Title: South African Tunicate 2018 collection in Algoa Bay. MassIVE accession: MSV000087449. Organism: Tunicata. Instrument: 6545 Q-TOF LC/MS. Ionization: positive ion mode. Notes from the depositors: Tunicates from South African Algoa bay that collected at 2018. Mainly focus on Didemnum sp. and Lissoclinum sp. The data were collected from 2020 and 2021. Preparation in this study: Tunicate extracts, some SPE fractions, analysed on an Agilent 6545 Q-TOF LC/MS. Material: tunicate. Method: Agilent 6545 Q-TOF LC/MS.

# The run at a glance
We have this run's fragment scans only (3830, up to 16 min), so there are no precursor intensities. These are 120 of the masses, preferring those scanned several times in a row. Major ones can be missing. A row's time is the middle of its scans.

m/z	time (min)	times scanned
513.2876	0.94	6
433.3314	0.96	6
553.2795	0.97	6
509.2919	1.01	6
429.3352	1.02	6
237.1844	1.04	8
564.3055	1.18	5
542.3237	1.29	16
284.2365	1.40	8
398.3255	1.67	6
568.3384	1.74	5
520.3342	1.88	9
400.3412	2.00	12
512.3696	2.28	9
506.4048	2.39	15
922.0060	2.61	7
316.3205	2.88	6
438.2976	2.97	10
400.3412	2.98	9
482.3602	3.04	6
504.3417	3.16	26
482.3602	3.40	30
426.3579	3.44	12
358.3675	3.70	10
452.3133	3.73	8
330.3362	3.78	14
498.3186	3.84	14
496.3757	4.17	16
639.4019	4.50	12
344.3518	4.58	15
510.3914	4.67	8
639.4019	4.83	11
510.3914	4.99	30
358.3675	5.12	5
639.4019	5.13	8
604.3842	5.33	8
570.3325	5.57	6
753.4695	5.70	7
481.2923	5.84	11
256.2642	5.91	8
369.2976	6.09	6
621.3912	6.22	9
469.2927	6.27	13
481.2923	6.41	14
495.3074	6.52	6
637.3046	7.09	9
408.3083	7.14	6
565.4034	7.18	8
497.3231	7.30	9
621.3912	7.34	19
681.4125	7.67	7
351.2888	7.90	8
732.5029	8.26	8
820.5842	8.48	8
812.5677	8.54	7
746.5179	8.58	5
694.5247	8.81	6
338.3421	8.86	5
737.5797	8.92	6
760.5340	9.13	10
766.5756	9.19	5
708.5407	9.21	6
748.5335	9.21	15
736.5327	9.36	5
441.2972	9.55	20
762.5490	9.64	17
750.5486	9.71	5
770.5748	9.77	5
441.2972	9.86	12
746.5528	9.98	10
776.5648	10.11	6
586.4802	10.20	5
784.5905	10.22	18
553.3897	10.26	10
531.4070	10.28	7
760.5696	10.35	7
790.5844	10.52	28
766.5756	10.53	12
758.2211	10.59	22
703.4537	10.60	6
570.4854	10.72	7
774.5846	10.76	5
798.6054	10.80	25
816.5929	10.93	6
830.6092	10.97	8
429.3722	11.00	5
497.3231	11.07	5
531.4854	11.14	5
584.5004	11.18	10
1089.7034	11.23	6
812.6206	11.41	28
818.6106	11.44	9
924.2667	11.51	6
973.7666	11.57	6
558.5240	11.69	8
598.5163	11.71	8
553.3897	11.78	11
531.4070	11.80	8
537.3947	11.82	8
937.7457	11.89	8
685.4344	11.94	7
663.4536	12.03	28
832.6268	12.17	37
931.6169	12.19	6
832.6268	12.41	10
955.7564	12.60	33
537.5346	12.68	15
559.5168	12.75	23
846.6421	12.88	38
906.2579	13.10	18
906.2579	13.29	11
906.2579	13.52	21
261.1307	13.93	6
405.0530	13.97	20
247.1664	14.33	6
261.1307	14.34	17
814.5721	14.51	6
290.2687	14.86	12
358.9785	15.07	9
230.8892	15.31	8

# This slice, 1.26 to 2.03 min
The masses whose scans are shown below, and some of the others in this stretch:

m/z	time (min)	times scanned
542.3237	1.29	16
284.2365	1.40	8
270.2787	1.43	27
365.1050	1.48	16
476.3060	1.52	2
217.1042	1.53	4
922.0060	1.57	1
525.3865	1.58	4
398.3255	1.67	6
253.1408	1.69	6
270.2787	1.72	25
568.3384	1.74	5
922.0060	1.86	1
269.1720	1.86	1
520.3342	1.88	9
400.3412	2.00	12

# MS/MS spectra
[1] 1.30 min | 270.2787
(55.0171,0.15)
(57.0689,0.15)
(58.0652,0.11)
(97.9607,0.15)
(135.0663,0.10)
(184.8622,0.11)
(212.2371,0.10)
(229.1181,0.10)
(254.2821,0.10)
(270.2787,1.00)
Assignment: Composition C17H36NO+; not identified further. This scan alone may not settle the call.

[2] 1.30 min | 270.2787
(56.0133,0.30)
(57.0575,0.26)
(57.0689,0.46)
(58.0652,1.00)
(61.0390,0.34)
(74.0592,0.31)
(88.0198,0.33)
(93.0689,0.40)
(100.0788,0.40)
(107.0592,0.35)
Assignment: Likely formula C17H35NO ([M+H]+, ion C17H36NO+).

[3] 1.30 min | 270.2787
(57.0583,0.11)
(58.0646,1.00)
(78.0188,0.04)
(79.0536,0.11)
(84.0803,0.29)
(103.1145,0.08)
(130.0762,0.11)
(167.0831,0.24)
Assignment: Best ion formula, uncertain: C17H36NO+.
Peaks:
84.0803 = C5H10N+
79.0536 = C6H7+
58.0646 = C3H8N+

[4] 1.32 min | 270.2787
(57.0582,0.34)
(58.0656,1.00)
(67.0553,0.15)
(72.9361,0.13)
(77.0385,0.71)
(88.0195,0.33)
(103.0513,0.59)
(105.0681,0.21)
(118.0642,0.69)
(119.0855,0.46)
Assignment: Best ion formula, uncertain: C17H36NO+. This scan alone may not settle the call.

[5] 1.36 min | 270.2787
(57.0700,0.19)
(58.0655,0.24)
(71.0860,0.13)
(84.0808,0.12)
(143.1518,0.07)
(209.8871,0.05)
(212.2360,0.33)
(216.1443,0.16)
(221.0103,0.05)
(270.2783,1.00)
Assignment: Best ion formula, uncertain: C17H36NO+.
Peaks:
270.2783 = C17H36NO+ (precursor)
212.2360 = C14H30N+ (loss of C3H6O)
84.0808 = C5H10N+
71.0860 = C5H11+
58.0655 = C3H8N+
57.0700 = C4H9+
Candidates for C17H35NO [M+H]+, with the chance of each:
4-(dodecylamino)pentan-2-one, CCCCCCCCCCCCNC(C)CC(C)=O 0.15
not listed 0.85

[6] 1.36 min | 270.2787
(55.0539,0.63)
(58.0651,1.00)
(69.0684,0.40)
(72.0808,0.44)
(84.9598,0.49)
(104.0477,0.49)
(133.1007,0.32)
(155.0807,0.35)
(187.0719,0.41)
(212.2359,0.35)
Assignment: Best ion formula, uncertain: C17H36NO+.

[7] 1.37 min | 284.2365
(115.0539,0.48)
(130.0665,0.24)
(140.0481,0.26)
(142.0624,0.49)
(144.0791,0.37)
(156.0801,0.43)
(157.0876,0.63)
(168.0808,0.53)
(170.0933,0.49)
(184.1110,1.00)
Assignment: Likely formula C20H29N ([M+H]+, ion C20H30N+). Much of the strong signal is not assigned to this ion.

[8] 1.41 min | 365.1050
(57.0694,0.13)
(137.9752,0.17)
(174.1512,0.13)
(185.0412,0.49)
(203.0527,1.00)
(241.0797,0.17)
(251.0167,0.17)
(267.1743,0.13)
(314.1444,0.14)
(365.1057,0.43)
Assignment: Composition C12H22NaO11+; not identified further.
Peaks:
365.1057 = C12H22NaO11+ (precursor)
203.0527 = C6H12NaO6+
185.0412 = C6H10NaO5+
57.0694 = C4H9+

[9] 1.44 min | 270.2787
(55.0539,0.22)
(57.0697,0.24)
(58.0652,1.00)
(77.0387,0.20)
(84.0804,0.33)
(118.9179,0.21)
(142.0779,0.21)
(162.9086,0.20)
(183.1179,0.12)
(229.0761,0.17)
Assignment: Best ion formula, uncertain: C17H36NO+.
Peaks:
84.0804 = C5H10N+
58.0652 = C3H8N+
57.0697 = C4H9+
55.0539 = C4H7+

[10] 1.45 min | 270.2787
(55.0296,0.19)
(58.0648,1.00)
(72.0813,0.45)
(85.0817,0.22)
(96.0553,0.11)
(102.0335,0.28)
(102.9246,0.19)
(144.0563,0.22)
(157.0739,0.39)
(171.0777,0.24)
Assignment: Best ion formula, uncertain: C17H36NO+.

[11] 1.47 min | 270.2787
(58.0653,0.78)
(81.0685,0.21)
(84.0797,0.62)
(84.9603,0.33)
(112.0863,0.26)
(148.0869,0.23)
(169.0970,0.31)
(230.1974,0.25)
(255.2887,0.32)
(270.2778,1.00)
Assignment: Composition C17H36NO+; not identified further. This scan alone may not settle the call.

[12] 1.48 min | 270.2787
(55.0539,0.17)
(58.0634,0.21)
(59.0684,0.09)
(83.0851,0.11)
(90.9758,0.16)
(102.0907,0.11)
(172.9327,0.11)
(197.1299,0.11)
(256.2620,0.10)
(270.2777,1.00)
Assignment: Composition C17H36NO+; not identified further. This scan alone may not settle the call.

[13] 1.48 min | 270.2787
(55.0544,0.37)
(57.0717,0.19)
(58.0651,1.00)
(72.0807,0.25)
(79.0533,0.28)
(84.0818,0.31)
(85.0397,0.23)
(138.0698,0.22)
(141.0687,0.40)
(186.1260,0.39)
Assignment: Composition C17H36NO+; not identified further. This scan alone may not settle the call.
Peaks:
79.0533 = C6H7+
72.0807 = C4H10N+
58.0651 = C3H8N+
55.0544 = C4H7+

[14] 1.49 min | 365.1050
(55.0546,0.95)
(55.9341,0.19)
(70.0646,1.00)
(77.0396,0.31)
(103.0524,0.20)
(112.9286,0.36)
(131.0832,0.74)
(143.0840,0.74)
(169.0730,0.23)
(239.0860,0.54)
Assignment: Small ions: 70.0646 C4H8N+, 55.0546 C4H7+. Commonly read as 70.0646 (proline immonium), though other structures fit.

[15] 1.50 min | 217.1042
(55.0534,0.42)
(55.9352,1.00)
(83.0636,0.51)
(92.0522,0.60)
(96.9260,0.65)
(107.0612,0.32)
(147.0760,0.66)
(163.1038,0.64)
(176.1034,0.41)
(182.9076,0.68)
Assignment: Small ions: 147.0760 C5H11N2O3+, 55.0534 C4H7+.

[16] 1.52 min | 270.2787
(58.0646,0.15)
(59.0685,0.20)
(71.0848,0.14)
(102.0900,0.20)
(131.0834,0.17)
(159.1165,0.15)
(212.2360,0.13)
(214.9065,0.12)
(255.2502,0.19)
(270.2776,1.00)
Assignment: Best ion formula, uncertain: C17H36NO+.

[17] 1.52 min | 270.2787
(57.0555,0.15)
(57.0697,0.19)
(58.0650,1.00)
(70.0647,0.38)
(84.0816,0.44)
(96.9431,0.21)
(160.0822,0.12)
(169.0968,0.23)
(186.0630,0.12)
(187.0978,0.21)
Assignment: Best ion formula, uncertain: C17H36NO+.
Peaks:
84.0816 = C5H10N+
70.0647 = C4H8N+
58.0650 = C3H8N+
57.0697 = C4H9+

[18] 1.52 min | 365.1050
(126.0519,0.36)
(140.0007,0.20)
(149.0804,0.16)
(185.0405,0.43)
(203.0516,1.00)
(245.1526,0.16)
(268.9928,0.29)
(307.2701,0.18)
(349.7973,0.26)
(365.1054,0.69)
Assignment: Composition C12H22NaO11+; not identified further.

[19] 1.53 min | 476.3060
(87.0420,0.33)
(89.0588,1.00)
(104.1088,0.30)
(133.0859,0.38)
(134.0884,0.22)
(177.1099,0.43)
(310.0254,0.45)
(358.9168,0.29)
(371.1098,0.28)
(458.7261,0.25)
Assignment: Likely decaethylene glycol, OCCOCCOCCOCCOCCOCCOCCOCCOCCOCCO (C20H42O11, [M+NH4]+). Much of the strong signal is not assigned to this ion.

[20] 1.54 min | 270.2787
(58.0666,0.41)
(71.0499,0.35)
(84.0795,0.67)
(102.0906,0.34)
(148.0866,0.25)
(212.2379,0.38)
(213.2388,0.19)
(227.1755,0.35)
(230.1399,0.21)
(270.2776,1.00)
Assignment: Best ion formula, uncertain: C17H36NO+.

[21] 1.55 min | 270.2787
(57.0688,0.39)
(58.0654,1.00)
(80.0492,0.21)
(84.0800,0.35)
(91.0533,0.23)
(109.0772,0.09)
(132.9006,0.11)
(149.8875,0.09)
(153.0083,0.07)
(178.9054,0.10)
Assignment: Likely formula C17H35NO ([M+H]+, ion C17H36NO+). This scan alone may not settle the call.
Peaks:
84.0800 = C5H10N+
58.0654 = C3H8N+
Candidates for C17H35NO [M+H]+, with the chance of each:
Capsi-amide, CC(=O)NCCCCCCCCCCCCC(C)C 0.12
4-(11-methyldodecyl)morpholine, CC(C)CCCCCCCCCCN1CCOCC1 0.04
not listed 0.84

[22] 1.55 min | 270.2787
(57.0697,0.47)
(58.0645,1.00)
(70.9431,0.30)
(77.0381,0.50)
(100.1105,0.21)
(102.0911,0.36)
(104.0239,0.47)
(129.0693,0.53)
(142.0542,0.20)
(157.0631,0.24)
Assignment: Best ion formula, uncertain: C17H36NO+.

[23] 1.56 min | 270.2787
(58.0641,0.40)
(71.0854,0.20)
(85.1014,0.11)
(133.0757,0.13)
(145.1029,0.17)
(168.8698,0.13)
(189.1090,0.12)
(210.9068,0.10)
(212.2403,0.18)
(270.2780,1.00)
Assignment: Composition C17H36NO+; not identified further. This scan alone may not settle the call.

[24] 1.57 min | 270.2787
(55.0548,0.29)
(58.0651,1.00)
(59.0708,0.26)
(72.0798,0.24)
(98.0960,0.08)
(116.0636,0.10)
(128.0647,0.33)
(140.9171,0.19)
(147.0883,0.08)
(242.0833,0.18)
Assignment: Likely formula C17H36NO ([M]+, ion C17H36NO+). This scan alone may not settle the call.
Peaks:
98.0960 = C6H12N+
72.0798 = C4H10N+
58.0651 = C3H8N+
55.0548 = C4H7+
Candidates for C17H36NO [M]+, with the chance of each:
dodecyl-[(E)-3-hydroxyprop-1-enyl]-dimethylazanium, CCCCCCCCCCCC[N+](C)(C)C=CCO 0.24
dodecyl-dimethyl-(oxiran-2-ylmethyl)azanium, CCCCCCCCCCCC[N+](C)(C)CC1CO1 0.09
dodecyl-dimethyl-(2-oxopropyl)azanium, CCCCCCCCCCCC[N+](C)(C)CC(C)=O 0.03
not listed 0.64

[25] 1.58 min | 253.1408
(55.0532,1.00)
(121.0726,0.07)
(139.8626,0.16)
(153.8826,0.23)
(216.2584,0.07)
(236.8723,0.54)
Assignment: Best ion formula, uncertain: C12H22NaO4+. This scan alone may not settle the call.

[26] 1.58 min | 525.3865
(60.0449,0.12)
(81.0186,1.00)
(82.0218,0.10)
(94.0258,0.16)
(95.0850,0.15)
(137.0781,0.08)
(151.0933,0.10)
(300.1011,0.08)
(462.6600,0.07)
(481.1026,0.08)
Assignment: Small ions: 95.0850 C7H11+, 60.0449 C2H6NO+.

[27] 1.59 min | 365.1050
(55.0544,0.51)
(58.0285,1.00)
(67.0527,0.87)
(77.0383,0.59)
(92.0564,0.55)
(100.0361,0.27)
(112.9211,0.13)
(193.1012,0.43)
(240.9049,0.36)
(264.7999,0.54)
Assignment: Best ion formula, uncertain: C12H22NaO11+. This scan alone may not settle the call. Much of the strong signal is not assigned to this ion.

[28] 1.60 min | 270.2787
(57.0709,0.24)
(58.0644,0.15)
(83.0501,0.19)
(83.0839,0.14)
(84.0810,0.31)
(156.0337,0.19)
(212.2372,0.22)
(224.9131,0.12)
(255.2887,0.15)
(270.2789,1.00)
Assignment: Best ion formula, uncertain: C17H36NO+.

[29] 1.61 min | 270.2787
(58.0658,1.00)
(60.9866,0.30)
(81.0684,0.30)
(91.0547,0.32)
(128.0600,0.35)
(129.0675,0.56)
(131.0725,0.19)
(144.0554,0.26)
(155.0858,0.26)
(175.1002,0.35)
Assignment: Composition C17H36NO+; not identified further. This scan alone may not settle the call. Much of the strong signal is not assigned to this ion.

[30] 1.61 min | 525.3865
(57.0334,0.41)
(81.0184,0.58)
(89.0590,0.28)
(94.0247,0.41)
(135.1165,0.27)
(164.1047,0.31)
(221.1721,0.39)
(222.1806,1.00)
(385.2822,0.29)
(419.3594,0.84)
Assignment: Small ions: 135.1165 C10H15+, 89.0590 C4H9O2+, 57.0334 C3H5O+. Commonly read as 89.0590 (polyethylene glycol unit), though other structures fit.

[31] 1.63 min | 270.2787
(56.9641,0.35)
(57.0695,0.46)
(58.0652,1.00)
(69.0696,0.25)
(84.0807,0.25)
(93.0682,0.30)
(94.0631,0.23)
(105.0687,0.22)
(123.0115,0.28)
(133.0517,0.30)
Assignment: Best ion formula, uncertain: C17H36NO+.

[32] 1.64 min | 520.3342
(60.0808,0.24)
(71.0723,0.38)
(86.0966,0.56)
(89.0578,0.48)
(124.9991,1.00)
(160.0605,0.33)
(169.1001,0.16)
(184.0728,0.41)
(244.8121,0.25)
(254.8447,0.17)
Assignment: Small ions: 169.1001 C13H13+, 86.0966 C5H12N+, 60.0808 C3H10N+.

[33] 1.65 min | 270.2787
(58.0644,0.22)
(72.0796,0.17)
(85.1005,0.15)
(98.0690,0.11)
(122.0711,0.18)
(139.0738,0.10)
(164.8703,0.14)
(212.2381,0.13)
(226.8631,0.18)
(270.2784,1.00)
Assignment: Best ion formula, uncertain: C17H36NO+.

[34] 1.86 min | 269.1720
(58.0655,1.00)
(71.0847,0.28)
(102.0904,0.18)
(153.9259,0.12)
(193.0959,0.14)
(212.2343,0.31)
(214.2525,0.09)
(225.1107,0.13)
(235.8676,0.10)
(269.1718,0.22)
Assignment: Small ions: 71.0847 C5H11+, 58.0655 C3H8N+.

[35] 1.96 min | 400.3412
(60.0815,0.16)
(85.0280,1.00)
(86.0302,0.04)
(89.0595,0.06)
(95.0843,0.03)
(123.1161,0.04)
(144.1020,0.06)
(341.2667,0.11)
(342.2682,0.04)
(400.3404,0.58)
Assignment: Composition C23H46NO4+; not identified further.
Peaks:
400.3404 = C23H46NO4+ (precursor)
341.2667 = C20H37O4+ (loss of C3H9N)
144.1020 = C7H14NO2+
85.0280 = C4H5O2+
60.0815 = C3H10N+

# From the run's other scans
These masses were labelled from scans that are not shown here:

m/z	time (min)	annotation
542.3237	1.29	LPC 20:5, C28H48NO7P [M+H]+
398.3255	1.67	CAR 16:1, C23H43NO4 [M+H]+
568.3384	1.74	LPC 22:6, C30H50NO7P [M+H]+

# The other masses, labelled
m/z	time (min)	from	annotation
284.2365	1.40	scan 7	probably C20H29N [M+H]+ (the spectrum may be mixed)
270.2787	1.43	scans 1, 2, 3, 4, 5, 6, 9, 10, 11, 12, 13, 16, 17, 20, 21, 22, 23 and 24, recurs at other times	probably C17H35NO [M+H]+ (perhaps background, or a peak's tail)
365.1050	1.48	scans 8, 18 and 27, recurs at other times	C12H22NaO11+ (perhaps background, or a peak's tail)
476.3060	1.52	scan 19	likely decaethylene glycol, C20H42O11 [M+NH4]+ (the spectrum may be mixed), usually a lab contaminant
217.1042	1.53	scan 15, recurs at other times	unassigned (perhaps background, or a peak's tail)
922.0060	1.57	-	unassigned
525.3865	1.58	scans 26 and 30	unassigned
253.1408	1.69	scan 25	tentatively C12H22NaO4+
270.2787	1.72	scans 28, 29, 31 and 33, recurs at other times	tentatively C17H36NO+ (perhaps background, or a peak's tail)
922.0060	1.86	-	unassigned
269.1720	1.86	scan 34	unassigned
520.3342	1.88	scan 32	unassigned
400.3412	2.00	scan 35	C23H46NO4+